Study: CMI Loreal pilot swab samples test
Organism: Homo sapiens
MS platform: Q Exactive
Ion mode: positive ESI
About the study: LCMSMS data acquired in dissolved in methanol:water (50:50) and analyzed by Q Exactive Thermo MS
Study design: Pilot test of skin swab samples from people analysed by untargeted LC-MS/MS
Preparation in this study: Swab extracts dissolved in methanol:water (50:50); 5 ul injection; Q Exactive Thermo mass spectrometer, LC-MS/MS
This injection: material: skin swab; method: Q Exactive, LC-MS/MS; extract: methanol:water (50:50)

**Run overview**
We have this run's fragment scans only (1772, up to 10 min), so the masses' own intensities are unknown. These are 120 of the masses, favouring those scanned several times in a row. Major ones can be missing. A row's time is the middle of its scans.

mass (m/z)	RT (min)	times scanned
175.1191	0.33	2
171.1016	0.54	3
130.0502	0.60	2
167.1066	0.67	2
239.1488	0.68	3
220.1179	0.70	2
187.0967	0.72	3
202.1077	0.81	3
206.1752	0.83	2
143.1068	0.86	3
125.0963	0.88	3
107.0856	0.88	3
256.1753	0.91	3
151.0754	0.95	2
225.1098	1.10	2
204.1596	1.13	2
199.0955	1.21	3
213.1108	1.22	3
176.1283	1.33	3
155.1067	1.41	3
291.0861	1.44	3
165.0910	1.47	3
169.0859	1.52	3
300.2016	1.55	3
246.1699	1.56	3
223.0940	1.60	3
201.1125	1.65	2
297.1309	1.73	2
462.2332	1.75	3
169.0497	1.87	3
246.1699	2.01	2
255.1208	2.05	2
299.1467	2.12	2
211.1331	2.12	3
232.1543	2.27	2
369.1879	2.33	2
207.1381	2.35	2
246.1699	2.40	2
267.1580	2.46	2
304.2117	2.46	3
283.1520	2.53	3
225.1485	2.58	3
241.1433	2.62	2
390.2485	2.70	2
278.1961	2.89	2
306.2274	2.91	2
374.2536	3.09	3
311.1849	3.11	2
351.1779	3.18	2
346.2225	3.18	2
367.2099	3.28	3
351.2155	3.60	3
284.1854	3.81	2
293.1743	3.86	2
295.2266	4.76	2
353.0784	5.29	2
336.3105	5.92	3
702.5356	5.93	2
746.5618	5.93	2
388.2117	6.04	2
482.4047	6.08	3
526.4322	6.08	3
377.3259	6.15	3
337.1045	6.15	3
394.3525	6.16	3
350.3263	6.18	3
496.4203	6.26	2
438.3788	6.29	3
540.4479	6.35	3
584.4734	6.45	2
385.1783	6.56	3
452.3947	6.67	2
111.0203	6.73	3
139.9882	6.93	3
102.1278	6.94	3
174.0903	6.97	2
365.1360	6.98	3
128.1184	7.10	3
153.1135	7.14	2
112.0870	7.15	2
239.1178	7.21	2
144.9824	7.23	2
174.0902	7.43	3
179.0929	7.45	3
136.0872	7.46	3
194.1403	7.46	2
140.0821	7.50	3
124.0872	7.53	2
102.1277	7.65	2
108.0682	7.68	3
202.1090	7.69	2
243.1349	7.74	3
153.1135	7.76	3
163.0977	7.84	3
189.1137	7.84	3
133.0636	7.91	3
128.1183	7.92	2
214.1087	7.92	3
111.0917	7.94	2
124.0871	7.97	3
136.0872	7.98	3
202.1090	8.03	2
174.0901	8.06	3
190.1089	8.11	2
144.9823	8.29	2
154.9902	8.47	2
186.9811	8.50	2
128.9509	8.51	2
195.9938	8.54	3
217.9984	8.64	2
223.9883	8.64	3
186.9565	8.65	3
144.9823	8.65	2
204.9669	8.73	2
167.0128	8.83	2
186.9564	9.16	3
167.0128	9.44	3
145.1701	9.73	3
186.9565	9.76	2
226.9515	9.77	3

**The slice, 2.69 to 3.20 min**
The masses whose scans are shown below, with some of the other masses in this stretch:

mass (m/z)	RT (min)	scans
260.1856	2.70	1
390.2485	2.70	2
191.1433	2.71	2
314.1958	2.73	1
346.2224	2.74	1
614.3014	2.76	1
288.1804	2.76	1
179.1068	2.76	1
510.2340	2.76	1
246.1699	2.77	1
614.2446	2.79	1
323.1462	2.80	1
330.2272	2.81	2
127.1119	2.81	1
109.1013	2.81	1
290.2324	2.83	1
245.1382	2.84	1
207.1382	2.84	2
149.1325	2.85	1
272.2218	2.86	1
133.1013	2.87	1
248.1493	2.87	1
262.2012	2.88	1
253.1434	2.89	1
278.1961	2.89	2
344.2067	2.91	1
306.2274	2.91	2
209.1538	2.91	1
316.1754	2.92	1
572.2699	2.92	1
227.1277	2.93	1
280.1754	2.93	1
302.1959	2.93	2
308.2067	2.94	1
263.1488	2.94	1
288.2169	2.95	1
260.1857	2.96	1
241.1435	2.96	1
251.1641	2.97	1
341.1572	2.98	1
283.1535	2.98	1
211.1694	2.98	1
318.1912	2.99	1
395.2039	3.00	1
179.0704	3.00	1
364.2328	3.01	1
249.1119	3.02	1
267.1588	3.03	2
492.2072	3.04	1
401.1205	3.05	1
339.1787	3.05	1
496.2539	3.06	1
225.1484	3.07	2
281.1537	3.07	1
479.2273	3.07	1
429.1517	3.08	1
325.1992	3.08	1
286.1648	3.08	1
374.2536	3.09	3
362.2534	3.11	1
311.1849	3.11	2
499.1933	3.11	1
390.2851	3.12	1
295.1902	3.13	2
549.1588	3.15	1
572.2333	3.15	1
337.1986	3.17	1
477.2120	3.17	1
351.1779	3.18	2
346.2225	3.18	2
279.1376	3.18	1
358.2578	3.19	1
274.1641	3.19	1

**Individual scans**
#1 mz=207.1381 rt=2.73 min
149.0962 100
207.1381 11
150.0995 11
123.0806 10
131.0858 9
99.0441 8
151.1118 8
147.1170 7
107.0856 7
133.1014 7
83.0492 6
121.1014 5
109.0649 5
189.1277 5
Composition C13H19O2+; not identified further. Possibly formed in the source.
Assigned peaks: 83.0492: C5H7O+; 99.0441: C5H7O2+; 107.0856: C8H11+; 109.0649: C7H9O+ (C6H10O lost); 121.1014: C9H13+ (C4H6O2 lost); 123.0806: C8H11O+ (C5H8O lost); 131.0858: C10H11+ (C3H8O2 lost); 133.1014: C10H13+ (C3H6O2 lost); 147.1170: C11H15+ (C2H4O2 lost); 149.0962: C10H13O+ (C3H6O lost); 151.1118: C10H15O+ (C3H4O lost); 189.1277: C13H17O+ (H2O lost); 207.1381: C13H19O2+ precursor

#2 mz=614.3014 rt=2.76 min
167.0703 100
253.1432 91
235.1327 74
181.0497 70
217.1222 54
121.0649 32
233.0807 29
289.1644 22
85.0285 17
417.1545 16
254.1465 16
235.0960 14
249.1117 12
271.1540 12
Tentatively CC(CC=CCC(C)C(CC(=O)O)OC1OC(COC2OC(C)C(O)C(O)C2O)C(O)C(O)C1O)C(O)CC(=O)O or a related isomer (C26H44O15, [M+NH4]+).
Assigned peaks: 85.0285: C4H5O2+; 121.0649: C8H9O+; 167.0703: C9H11O3+; 181.0497: C9H9O4+; 217.1222: C14H17O2+; 233.0807: C13H13O4+; 235.0960: C13H15O4+; 235.1327: C14H19O3+; 249.1117: C14H17O4+; 253.1432: C14H21O4+; 271.1540: C14H23O5+; 289.1644: C14H25O6+
Structure candidates for C26H44O15 [M+NH4]+, most likely first: CC(CC=CCC(C)C(CC(=O)O)OC1OC(COC2OC(C)C(O)C(O)C2O)C(O)C(O)C1O)C(O)CC(=O)O, p=0.12; other, p=0.88

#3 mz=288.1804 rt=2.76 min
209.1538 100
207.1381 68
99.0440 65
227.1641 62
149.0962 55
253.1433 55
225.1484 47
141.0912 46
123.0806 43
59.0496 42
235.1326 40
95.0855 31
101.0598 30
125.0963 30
Composition C14H26NO5+; not identified further.
Assigned peaks: 59.0496: C3H7O+; 95.0855: C7H11+; 99.0440: C5H7O2+; 101.0598: C5H9O2+; 123.0806: C8H11O+; 125.0963: C8H13O+; 141.0912: C8H13O2+; 149.0962: C10H13O+; 207.1381: C13H19O2+; 209.1538: C13H21O2+ (CH5NO3 lost); 225.1484: C13H21O3+ (CH5NO2 lost); 227.1641: C13H23O3+ (CH3NO2 lost); 235.1326: C14H19O3+ (2 H2O + NH3 lost); 253.1433: C14H21O4+ (H2O + NH3 lost)

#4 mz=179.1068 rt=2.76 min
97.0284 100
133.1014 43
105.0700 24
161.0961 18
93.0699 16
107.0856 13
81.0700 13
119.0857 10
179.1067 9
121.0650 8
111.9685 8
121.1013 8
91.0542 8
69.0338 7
Composition C11H15O2+; not identified further.
Assigned peaks: 69.0338: C4H5O+; 81.0700: C6H9+ (C5H6O2 lost); 91.0542: C7H7+ (C4H8O2 lost); 93.0699: C7H9+ (C4H6O2 lost); 97.0284: C5H5O2+ (C6H10 lost); 105.0700: C8H9+ (C3H6O2 lost); 107.0856: C8H11+ (C3H4O2 lost); 119.0857: C9H11+ (C2H4O2 lost); 121.0650: C8H9O+ (C3H6O lost); 121.1013: C9H13+ (C2H2O2 lost); 133.1014: C10H13+ (CH2O2 lost); 161.0961: C11H13O+ (H2O lost); 179.1067: C11H15O2+ precursor

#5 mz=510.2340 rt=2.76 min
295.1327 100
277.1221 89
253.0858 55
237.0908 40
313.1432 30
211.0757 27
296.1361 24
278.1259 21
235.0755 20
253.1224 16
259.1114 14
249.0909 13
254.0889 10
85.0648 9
C25H36NO10+; most likely C25H32O10 as [M+NH4]+. No structure assigned.
Assigned peaks: 85.0648: C5H9O+; 211.0757: C14H11O2+; 235.0755: C16H11O2+; 237.0908: C16H13O2+; 249.0909: C17H13O2+; 253.0858: C16H13O3+; 253.1224: C17H17O2+; 259.1114: C19H15O+; 277.1221: C19H17O2+; 313.1432: C19H21O4+

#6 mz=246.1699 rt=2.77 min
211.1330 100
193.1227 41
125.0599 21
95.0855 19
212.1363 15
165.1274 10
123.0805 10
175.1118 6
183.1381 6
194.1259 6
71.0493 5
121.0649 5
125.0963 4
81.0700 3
C12H24NO4+; most likely C12H20O4 as [M+NH4]+. No structure assigned.
Assigned peaks: 71.0493: C4H7O+; 95.0855: C7H11+; 121.0649: C8H9O+; 123.0805: C8H11O+; 125.0599: C7H9O2+; 125.0963: C8H13O+; 165.1274: C11H17O+; 175.1118: C12H15O+; 183.1381: C11H19O2+ (CH5NO2 lost); 193.1227: C12H17O2+ (2 H2O + NH3 lost); 211.1330: C12H19O3+ (H2O + NH3 lost)

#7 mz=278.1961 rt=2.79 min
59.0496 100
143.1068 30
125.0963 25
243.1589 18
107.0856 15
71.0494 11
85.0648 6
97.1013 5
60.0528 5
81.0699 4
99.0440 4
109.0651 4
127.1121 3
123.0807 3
C13H28NO5+; most likely C13H24O5 as [M+NH4]+. No structure assigned.
Assigned peaks: 59.0496: C3H7O+; 71.0494: C4H7O+; 81.0699: C6H9+; 85.0648: C5H9O+; 97.1013: C7H13+; 99.0440: C5H7O2+; 107.0856: C8H11+; 125.0963: C8H13O+; 143.1068: C8H15O2+; 243.1589: C13H23O4+ (H2O + NH3 lost)

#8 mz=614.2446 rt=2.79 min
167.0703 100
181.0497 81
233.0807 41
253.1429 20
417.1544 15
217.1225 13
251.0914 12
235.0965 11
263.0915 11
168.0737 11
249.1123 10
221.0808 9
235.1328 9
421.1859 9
C28H40NO14+; most likely C28H36O14 as [M+NH4]+. No structure assigned. Likely class: Lignan glycosides.
Assigned peaks: 167.0703: C9H11O3+; 181.0497: C9H9O4+; 217.1225: C14H17O2+; 221.0808: C12H13O4+; 233.0807: C13H13O4+; 235.0965: C13H15O4+; 235.1328: C14H19O3+; 249.1123: C14H17O4+; 251.0914: C13H15O5+; 253.1429: C14H21O4+; 263.0915: C14H15O5+; 417.1544: C22H25O8+; 421.1859: C22H29O8+

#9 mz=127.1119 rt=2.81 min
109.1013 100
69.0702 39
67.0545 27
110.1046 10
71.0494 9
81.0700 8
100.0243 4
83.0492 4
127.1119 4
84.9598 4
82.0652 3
Composition C8H15O+; not identified further.
Assigned peaks: 67.0545: C5H7+ (C3H8O lost); 69.0702: C5H9+ (C3H6O lost); 71.0494: C4H7O+ (C4H8 lost); 81.0700: C6H9+ (C2H6O lost); 83.0492: C5H7O+ (C3H8 lost); 109.1013: C8H13+ (H2O lost); 127.1119: C8H15O+ precursor

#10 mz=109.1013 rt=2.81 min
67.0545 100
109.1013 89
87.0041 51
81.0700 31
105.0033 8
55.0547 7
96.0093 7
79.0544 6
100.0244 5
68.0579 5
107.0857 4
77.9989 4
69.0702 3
Composition C8H13+; not identified further.
Assigned peaks: 55.0547: C4H7+ (C4H6 lost); 67.0545: C5H7+ (C3H6 lost); 79.0544: C6H7+ (C2H6 lost); 81.0700: C6H9+ (C2H4 lost); 109.1013: C8H13+ precursor

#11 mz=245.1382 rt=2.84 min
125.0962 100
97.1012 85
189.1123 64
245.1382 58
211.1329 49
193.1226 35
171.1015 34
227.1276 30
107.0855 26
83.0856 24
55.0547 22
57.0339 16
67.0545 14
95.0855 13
Composition C12H21O5+; not identified further.
Assigned peaks: 55.0547: C4H7+; 57.0339: C3H5O+; 67.0545: C5H7+; 83.0856: C6H11+; 95.0855: C7H11+; 97.1012: C7H13+; 107.0855: C8H11+; 125.0962: C8H13O+; 171.1015: C9H15O3+ (C3H6O2 lost); 189.1123: C9H17O4+ (C3H4O lost); 227.1276: C12H19O4+ (H2O lost); 245.1382: C12H21O5+ precursor

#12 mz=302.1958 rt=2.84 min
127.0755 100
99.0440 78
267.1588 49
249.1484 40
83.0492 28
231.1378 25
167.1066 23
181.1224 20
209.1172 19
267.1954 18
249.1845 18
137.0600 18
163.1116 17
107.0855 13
C15H28NO5+; most likely C15H24O5 as [M+NH4]+. No structure assigned.
Assigned peaks: 83.0492: C5H7O+; 99.0440: C5H7O2+; 107.0855: C8H11+; 127.0755: C7H11O2+; 137.0600: C8H9O2+; 163.1116: C11H15O+; 167.1066: C10H15O2+; 181.1224: C11H17O2+; 209.1172: C12H17O3+; 231.1378: C15H19O2+; 249.1484: C15H21O3+ (2 H2O + NH3 lost); 267.1588: C15H23O4+ (H2O + NH3 lost)

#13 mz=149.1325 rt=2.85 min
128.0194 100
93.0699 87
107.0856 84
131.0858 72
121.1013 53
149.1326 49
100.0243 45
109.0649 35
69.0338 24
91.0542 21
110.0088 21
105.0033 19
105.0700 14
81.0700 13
Composition C11H17+; not identified further.

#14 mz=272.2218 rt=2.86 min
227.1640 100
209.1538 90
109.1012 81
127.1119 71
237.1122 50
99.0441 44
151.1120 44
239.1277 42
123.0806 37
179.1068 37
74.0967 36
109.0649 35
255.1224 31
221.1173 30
Composition C15H30NO3+; not identified further.
Assigned peaks: 99.0441: C5H7O2+; 109.0649: C7H9O+; 109.1012: C8H13+; 123.0806: C8H11O+; 127.1119: C8H15O+; 209.1538: C13H21O2+; 227.1640: C13H23O3+ (C2H7N lost)

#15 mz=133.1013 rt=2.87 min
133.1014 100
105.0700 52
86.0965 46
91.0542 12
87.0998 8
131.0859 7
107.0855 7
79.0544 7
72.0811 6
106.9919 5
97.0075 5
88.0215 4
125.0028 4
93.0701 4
Precursor loses C2H4 to 105.0700, C3H6 to 91.0542. Fragments with one fitting formula: 131.0859 C10H11+, 107.0855 C8H11+, 105.0700 C8H9+, 93.0701 C7H9+, 91.0542 C7H7+, 79.0544 C6H7+. Commonly read as 91.0542 (benzyl or tropylium), though other structures fit.

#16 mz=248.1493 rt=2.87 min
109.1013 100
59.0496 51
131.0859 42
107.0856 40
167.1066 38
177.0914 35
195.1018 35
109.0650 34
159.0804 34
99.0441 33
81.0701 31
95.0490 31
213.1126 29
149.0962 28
C11H22NO5+; most likely C11H18O5 as [M+NH4]+. No structure assigned.
Assigned peaks: 59.0496: C3H7O+; 81.0701: C6H9+; 95.0490: C6H7O+; 99.0441: C5H7O2+; 107.0856: C8H11+; 109.0650: C7H9O+; 109.1013: C8H13+; 131.0859: C10H11+; 149.0962: C10H13O+; 159.0804: C11H11O+; 167.1066: C10H15O2+; 177.0914: C11H13O2+; 195.1018: C11H15O3+ (2 H2O + NH3 lost); 213.1126: C11H17O4+ (H2O + NH3 lost)

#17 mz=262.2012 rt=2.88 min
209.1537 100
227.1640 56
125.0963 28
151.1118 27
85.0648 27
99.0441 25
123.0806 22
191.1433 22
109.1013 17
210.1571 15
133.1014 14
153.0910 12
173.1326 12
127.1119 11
C13H28NO4+; most likely C13H24O4 as [M+NH4]+. No structure assigned.
Assigned peaks: 85.0648: C5H9O+; 99.0441: C5H7O2+; 109.1013: C8H13+; 123.0806: C8H11O+; 125.0963: C8H13O+; 127.1119: C8H15O+; 133.1014: C10H13+; 151.1118: C10H15O+; 173.1326: C13H17+; 191.1433: C13H19O+; 209.1537: C13H21O2+ (2 H2O + NH3 lost); 227.1640: C13H23O3+ (H2O + NH3 lost)

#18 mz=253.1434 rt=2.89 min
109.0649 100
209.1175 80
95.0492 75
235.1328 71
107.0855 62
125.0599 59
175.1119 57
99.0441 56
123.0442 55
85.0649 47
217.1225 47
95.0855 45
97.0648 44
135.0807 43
Tentative composition C14H21O4+.
Assigned peaks: 85.0649: C5H9O+; 95.0492: C6H7O+; 95.0855: C7H11+; 97.0648: C6H9O+; 99.0441: C5H7O2+; 107.0855: C8H11+; 109.0649: C7H9O+; 123.0442: C7H7O2+; 125.0599: C7H9O2+; 135.0807: C9H11O+; 175.1119: C12H15O+ (C2H6O3 lost); 209.1175: C12H17O3+ (C2H4O lost); 217.1225: C14H17O2+ (2 H2O lost); 235.1328: C14H19O3+ (H2O lost)

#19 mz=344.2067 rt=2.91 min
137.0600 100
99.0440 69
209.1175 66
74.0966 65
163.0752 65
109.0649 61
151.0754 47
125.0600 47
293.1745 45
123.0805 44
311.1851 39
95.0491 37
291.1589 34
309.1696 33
Composition C17H30NO6+; not identified further.
Assigned peaks: 95.0491: C6H7O+; 99.0440: C5H7O2+; 109.0649: C7H9O+; 123.0805: C8H11O+; 125.0600: C7H9O2+; 137.0600: C8H9O2+; 151.0754: C9H11O2+; 163.0752: C10H11O2+; 209.1175: C12H17O3+; 291.1589: C17H23O4+ (2 H2O + NH3 lost); 309.1696: C17H25O5+ (H2O + NH3 lost)

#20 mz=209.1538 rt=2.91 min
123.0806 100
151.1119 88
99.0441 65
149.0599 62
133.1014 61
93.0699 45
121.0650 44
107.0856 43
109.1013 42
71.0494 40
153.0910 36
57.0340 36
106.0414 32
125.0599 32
Composition C13H21O2+; not identified further.
Assigned peaks: 57.0340: C3H5O+; 71.0494: C4H7O+; 93.0699: C7H9+; 99.0441: C5H7O2+; 106.0414: C7H6O+•; 107.0856: C8H11+; 109.1013: C8H13+; 121.0650: C8H9O+ (C5H12O lost); 123.0806: C8H11O+ (C5H10O lost); 125.0599: C7H9O2+ (C6H12 lost); 133.1014: C10H13+ (C3H8O2 lost); 151.1119: C10H15O+ (C3H6O lost); 153.0910: C9H13O2+ (C4H8 lost)

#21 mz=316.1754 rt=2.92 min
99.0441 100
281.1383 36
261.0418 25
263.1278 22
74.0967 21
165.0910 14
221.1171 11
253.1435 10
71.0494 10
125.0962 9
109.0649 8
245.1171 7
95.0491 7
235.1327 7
Composition C15H26NO6+; not identified further.
Assigned peaks: 71.0494: C4H7O+; 95.0491: C6H7O+; 99.0441: C5H7O2+; 109.0649: C7H9O+; 125.0962: C8H13O+; 165.0910: C10H13O2+; 221.1171: C13H17O3+; 235.1327: C14H19O3+; 245.1171: C15H17O3+; 253.1435: C14H21O4+ (CH5NO2 lost); 263.1278: C15H19O4+ (2 H2O + NH3 lost); 281.1383: C15H21O5+ (H2O + NH3 lost)

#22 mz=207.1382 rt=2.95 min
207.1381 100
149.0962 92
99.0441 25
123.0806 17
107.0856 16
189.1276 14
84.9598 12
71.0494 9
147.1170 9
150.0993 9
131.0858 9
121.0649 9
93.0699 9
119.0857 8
Composition C13H19O2+; not identified further.
Assigned peaks: 71.0494: C4H7O+; 93.0699: C7H9+; 99.0441: C5H7O2+; 107.0856: C8H11+; 119.0857: C9H11+ (C4H8O2 lost); 121.0649: C8H9O+ (C5H10O lost); 123.0806: C8H11O+ (C5H8O lost); 131.0858: C10H11+ (C3H8O2 lost); 147.1170: C11H15+ (C2H4O2 lost); 149.0962: C10H13O+ (C3H6O lost); 189.1276: C13H17O+ (H2O lost); 207.1381: C13H19O2+ precursor

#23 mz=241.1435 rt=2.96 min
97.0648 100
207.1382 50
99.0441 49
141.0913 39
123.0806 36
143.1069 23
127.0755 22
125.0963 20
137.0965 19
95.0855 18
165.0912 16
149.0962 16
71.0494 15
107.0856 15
Composition C13H21O4+; not identified further.
Assigned peaks: 71.0494: C4H7O+; 95.0855: C7H11+; 97.0648: C6H9O+; 99.0441: C5H7O2+; 107.0856: C8H11+; 123.0806: C8H11O+; 125.0963: C8H13O+; 127.0755: C7H11O2+; 137.0965: C9H13O+; 141.0913: C8H13O2+; 143.1069: C8H15O2+ (C5H6O2 lost); 149.0962: C10H13O+ (C3H8O3 lost); 165.0912: C10H13O2+ (C3H8O2 lost)

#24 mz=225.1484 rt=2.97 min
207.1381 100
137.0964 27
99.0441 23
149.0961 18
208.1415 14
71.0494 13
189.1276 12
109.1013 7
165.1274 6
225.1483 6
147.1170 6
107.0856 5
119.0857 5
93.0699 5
Composition C13H21O3+; not identified further.
Assigned peaks: 71.0494: C4H7O+; 93.0699: C7H9+; 99.0441: C5H7O2+; 107.0856: C8H11+; 109.1013: C8H13+; 119.0857: C9H11+; 137.0964: C9H13O+ (C4H8O2 lost); 147.1170: C11H15+ (C2H6O3 lost); 149.0961: C10H13O+ (C3H8O2 lost); 165.1274: C11H17O+ (C2H4O2 lost); 189.1276: C13H17O+ (2 H2O lost); 207.1381: C13H19O2+ (H2O lost); 225.1483: C13H21O3+ precursor

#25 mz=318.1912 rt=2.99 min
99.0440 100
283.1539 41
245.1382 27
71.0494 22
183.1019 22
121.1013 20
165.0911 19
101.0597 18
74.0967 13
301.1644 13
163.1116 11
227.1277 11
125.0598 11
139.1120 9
Composition C15H28NO6+; not identified further.
Assigned peaks: 71.0494: C4H7O+; 99.0440: C5H7O2+; 101.0597: C5H9O2+; 121.1013: C9H13+; 125.0598: C7H9O2+; 139.1120: C9H15O+; 163.1116: C11H15O+; 165.0911: C10H13O2+; 183.1019: C10H15O3+; 227.1277: C12H19O4+ (C3H9NO2 lost); 245.1382: C12H21O5+ (C3H7NO lost); 283.1539: C15H23O5+ (H2O + NH3 lost); 301.1644: C15H25O6+ (NH3 lost)

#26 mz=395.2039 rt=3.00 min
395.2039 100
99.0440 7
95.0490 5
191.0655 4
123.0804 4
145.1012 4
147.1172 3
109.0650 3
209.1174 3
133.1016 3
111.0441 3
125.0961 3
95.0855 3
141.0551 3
Tentatively Megastigm-5-en-4-one 9-glucoside, CC1=C(CCC(C)OC2OC(CO)C(O)C(O)C2O)C(C)(C)CCC1=O or a related isomer (C19H32O7, [M+Na]+). Likely class: Fatty Acyls. Another ion of the same compound would help confirm this.
Assigned peaks: 95.0490: C6H7O+; 95.0855: C7H11+; 99.0440: C5H7O2+; 109.0650: C7H9O+; 111.0441: C6H7O2+; 123.0804: C8H11O+; 125.0961: C8H13O+; 133.1016: C10H13+; 141.0551: C7H9O3+; 145.1012: C11H13+; 147.1172: C11H15+; 209.1174: C12H17O3+; 395.2039: C19H32NaO7+ precursor

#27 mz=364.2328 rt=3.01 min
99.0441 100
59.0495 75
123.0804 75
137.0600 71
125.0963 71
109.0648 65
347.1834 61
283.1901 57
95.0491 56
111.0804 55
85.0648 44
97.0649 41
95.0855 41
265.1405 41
Tentative composition C17H34NO7+.
Assigned peaks: 59.0495: C3H7O+; 85.0648: C5H9O+; 95.0491: C6H7O+; 95.0855: C7H11+; 97.0649: C6H9O+; 99.0441: C5H7O2+; 109.0648: C7H9O+; 111.0804: C7H11O+; 123.0804: C8H11O+; 125.0963: C8H13O+; 137.0600: C8H9O2+; 283.1901: C16H27O4+

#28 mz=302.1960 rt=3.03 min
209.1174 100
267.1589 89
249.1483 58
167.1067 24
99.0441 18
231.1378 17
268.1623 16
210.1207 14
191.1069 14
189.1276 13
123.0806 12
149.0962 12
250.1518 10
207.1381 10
C15H28NO5+; most likely C15H24O5 as [M+NH4]+. No structure assigned.
Assigned peaks: 99.0441: C5H7O2+; 123.0806: C8H11O+; 149.0962: C10H13O+; 167.1067: C10H15O2+; 189.1276: C13H17O+; 191.1069: C12H15O2+; 207.1381: C13H19O2+; 209.1174: C12H17O3+; 231.1378: C15H19O2+; 249.1483: C15H21O3+ (2 H2O + NH3 lost); 267.1589: C15H23O4+ (H2O + NH3 lost)

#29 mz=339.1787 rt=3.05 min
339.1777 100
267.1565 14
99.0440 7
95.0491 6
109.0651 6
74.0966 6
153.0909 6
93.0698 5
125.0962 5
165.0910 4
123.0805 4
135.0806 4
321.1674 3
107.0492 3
Precursor loses H2O to 321.1674. Fragments with one fitting formula: 165.0910 C10H13O2+, 135.0806 C9H11O+, 125.0962 C8H13O+, 123.0805 C8H11O+, 109.0651 C7H9O+, 107.0492 C7H7O+, 99.0440 C5H7O2+, 95.0491 C6H7O+, 93.0698 C7H9+, 74.0966 C4H12N+.

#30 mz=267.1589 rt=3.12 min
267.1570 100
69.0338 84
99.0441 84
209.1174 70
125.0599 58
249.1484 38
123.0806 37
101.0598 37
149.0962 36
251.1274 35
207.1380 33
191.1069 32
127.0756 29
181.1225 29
Composition C15H23O4+; not identified further.
Assigned peaks: 69.0338: C4H5O+; 99.0441: C5H7O2+; 101.0598: C5H9O2+; 123.0806: C8H11O+; 125.0599: C7H9O2+; 127.0756: C7H11O2+; 149.0962: C10H13O+; 181.1225: C11H17O2+ (C4H6O2 lost); 191.1069: C12H15O2+ (C3H8O2 lost); 207.1380: C13H19O2+ (C2H4O2 lost); 209.1174: C12H17O3+ (C3H6O lost); 249.1484: C15H21O3+ (H2O lost); 251.1274: C14H19O4+ (CH4 lost); 267.1570: C15H23O4+ precursor

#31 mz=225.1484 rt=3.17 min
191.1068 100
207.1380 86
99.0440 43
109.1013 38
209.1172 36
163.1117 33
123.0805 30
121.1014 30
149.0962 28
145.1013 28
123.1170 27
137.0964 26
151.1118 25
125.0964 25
C13H21O3+; most likely C13H20O3 as [M+H]+. No structure assigned.
Assigned peaks: 99.0440: C5H7O2+; 109.1013: C8H13+; 121.1014: C9H13+; 123.0805: C8H11O+; 123.1170: C9H15+; 125.0964: C8H13O+; 137.0964: C9H13O+ (C4H8O2 lost); 145.1013: C11H13+; 149.0962: C10H13O+ (C3H8O2 lost); 151.1118: C10H15O+ (C3H6O2 lost); 163.1117: C11H15O+ (C2H6O2 lost); 191.1068: C12H15O2+; 207.1380: C13H19O2+ (H2O lost); 209.1172: C12H17O3+ (CH4 lost)

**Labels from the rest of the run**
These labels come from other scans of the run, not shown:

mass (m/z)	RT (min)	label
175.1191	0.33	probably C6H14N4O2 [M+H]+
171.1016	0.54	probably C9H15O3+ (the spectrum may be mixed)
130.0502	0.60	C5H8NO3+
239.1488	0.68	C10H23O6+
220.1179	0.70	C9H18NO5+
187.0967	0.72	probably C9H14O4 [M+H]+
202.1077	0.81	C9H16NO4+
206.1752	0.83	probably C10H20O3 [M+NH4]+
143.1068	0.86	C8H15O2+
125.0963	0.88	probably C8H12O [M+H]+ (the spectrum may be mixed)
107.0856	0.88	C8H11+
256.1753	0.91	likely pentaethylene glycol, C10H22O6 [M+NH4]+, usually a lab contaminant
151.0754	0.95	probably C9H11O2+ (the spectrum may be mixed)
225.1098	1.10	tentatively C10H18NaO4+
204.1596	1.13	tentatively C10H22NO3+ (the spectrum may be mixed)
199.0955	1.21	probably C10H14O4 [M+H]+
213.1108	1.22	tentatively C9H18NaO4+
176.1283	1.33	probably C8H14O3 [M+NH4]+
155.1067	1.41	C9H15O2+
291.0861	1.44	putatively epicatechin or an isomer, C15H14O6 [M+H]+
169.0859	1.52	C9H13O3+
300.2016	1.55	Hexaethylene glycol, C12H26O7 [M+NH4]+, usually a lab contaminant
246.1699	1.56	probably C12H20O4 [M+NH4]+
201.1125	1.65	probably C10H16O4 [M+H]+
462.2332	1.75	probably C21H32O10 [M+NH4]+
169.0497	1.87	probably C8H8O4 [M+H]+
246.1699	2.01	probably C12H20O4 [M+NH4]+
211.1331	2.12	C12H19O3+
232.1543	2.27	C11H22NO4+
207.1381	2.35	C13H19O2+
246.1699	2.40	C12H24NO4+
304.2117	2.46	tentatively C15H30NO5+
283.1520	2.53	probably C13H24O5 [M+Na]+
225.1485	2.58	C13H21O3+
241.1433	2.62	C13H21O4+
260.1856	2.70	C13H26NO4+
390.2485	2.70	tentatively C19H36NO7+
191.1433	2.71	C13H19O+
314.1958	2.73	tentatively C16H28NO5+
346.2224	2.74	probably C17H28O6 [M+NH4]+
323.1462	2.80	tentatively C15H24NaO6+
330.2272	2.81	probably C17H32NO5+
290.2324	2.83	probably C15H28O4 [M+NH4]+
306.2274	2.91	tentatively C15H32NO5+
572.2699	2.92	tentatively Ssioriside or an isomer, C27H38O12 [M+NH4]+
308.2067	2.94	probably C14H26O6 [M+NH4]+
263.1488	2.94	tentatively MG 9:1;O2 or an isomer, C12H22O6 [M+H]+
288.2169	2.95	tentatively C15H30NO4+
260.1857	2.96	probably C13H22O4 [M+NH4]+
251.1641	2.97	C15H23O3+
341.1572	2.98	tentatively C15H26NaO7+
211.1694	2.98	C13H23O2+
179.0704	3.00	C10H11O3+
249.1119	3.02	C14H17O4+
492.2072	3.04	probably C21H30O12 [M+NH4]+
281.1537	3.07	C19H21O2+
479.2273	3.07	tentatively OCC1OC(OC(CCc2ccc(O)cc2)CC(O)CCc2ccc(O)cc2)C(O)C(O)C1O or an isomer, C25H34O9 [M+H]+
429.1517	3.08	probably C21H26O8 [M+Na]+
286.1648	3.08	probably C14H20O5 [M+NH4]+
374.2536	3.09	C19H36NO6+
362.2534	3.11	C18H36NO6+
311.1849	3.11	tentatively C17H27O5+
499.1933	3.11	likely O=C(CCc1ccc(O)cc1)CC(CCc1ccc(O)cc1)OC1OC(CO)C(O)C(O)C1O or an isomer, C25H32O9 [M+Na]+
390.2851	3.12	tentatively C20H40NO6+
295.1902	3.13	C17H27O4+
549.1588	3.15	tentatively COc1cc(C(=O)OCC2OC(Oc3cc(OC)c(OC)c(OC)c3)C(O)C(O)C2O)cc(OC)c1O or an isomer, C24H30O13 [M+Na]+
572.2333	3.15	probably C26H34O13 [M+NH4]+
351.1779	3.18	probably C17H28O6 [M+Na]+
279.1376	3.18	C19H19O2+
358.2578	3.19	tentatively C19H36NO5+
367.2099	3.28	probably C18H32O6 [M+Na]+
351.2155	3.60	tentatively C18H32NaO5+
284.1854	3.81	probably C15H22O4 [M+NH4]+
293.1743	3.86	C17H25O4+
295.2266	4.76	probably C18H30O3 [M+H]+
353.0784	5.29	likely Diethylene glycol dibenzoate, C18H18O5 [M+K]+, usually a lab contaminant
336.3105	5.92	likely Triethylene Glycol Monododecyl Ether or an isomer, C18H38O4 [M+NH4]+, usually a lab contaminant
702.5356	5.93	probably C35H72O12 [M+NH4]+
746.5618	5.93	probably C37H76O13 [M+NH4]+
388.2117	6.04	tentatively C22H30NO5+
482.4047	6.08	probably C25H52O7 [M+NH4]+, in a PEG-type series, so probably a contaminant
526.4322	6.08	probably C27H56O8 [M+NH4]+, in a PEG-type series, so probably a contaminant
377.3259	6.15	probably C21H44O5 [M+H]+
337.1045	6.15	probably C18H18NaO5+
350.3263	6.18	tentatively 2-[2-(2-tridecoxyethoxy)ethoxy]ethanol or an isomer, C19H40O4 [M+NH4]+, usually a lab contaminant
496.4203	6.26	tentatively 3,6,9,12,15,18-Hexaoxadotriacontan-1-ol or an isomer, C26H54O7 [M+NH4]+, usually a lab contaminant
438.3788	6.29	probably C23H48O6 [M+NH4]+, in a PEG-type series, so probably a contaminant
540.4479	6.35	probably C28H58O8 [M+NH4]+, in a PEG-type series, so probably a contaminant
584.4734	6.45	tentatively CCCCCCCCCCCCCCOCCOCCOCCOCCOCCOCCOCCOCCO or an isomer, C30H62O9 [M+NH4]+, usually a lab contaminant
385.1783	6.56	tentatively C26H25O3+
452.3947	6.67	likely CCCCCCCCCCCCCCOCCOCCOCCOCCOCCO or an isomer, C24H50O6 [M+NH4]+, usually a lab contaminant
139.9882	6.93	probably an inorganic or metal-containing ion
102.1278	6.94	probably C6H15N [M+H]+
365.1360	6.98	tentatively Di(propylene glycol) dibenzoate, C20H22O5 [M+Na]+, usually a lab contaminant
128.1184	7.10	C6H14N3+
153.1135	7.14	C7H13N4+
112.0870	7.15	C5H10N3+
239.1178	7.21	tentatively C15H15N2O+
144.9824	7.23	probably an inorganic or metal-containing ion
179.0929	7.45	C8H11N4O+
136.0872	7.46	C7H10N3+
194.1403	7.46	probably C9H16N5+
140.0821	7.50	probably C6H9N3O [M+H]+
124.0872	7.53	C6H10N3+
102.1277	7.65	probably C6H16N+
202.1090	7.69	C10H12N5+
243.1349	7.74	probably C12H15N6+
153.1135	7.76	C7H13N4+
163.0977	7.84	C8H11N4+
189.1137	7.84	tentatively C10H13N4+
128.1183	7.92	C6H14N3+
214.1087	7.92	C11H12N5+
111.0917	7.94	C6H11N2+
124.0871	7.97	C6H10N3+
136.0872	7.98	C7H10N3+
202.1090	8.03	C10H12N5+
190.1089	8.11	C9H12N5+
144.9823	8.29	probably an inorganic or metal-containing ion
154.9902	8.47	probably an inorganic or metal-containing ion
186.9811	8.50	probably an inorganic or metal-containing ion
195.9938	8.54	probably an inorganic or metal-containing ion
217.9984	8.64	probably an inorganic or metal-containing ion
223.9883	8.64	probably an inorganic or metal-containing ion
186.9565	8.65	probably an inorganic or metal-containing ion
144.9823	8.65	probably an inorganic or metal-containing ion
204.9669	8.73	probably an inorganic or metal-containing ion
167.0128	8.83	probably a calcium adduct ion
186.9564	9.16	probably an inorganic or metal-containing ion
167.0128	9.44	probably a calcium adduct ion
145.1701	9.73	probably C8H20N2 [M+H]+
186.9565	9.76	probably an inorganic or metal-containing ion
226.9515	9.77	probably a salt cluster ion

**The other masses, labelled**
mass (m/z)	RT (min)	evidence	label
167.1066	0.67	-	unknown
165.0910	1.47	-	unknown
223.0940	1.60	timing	probably [M+Na]+ of the molecule that gives 201.1125 (C10H16O4)
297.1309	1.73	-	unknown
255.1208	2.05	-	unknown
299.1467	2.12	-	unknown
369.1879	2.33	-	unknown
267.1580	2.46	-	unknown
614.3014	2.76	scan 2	tentatively CC(CC=CCC(C)C(CC(=O)O)OC1OC(COC2OC(C)C(O)C(O)C2O)C(O)C(O)C1O)C(O)CC(=O)O or an isomer, C26H44O15 [M+NH4]+
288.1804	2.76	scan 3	C14H26NO5+
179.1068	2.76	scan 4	C11H15O2+
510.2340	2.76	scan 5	probably C25H32O10 [M+NH4]+
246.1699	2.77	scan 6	probably C12H20O4 [M+NH4]+
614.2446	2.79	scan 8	probably C28H36O14 [M+NH4]+
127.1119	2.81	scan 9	C8H15O+
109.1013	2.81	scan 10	C8H13+
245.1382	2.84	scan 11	C12H21O5+
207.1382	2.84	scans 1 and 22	C13H19O2+
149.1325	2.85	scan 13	probably C11H17+
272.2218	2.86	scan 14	C15H30NO3+
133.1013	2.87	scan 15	unknown
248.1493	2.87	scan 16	probably C11H18O5 [M+NH4]+
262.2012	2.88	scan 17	probably C13H24O4 [M+NH4]+
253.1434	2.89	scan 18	tentatively C14H21O4+
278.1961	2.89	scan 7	probably C13H24O5 [M+NH4]+
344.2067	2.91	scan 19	C17H30NO6+
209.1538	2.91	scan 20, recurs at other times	C13H21O2+ (perhaps background, or a peak's tail)
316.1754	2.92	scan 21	C15H26NO6+
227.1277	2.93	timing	probably [M+H-2H2O]+ of the molecule that gives 263.1488 (tentatively MG 9:1;O2 or an isomer)
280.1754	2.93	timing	probably [M+NH4]+ of the molecule that gives 263.1488 (tentatively MG 9:1;O2 or an isomer)
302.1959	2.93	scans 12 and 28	probably C15H24O5 [M+NH4]+
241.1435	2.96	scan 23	C13H21O4+
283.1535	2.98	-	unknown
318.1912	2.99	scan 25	C15H28NO6+
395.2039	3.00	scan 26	tentatively Megastigm-5-en-4-one 9-glucoside or an isomer, C19H32O7 [M+Na]+
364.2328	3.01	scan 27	tentatively C17H34NO7+
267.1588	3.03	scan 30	C15H23O4+
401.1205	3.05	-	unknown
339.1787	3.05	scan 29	unknown
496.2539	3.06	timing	probably [M+NH4]+ of the molecule that gives 479.2273 (C25H34O9)
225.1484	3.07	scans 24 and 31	probably C13H20O3 [M+H]+
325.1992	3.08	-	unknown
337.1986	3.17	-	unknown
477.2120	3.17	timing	probably [M+H]+ of the molecule that gives 499.1933 (C25H32O9)
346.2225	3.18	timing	probably [M+NH4]+ of the molecule that gives 351.1779 (C17H28O6)
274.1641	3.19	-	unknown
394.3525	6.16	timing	probably [M+NH4]+ of the molecule that gives 377.3259 (C21H44O5)
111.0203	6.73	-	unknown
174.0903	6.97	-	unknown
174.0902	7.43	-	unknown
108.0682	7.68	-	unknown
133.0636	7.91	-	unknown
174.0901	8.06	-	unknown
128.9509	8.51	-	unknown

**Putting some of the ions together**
- At 1.65 min, 2 masses probably come from one molecule, C10H16O4: 201.1125 [M+H]+ and 223.0940 [M+Na]+.
- At 2.94 min, 3 masses probably come from one molecule, tentatively MG 9:1;O2 or an isomer (C12H22O6): 263.1488 [M+H]+, 280.1754 [M+NH4]+ and 227.1277 [M+H-2H2O]+.
- At 3.07 min, 2 masses probably come from one molecule, tentatively OCC1OC(OC(CCc2ccc(O)cc2)CC(O)CCc2ccc(O)cc2)C(O)C(O)C1O or an isomer (C25H34O9): 479.2273 [M+H]+ and 496.2539 [M+NH4]+.
- At 3.11 min, 2 masses probably come from one molecule, likely O=C(CCc1ccc(O)cc1)CC(CCc1ccc(O)cc1)OC1OC(CO)C(O)C(O)C1O or an isomer (C25H32O9): 499.1933 [M+Na]+ and 477.2120 [M+H]+.
- At 3.18 min, 2 masses probably come from one molecule, C17H28O6: 351.1779 [M+Na]+ and 346.2225 [M+NH4]+.
- At 6.15 min, 2 masses probably come from one molecule, C21H44O5: 377.3259 [M+H]+ and 394.3525 [M+NH4]+.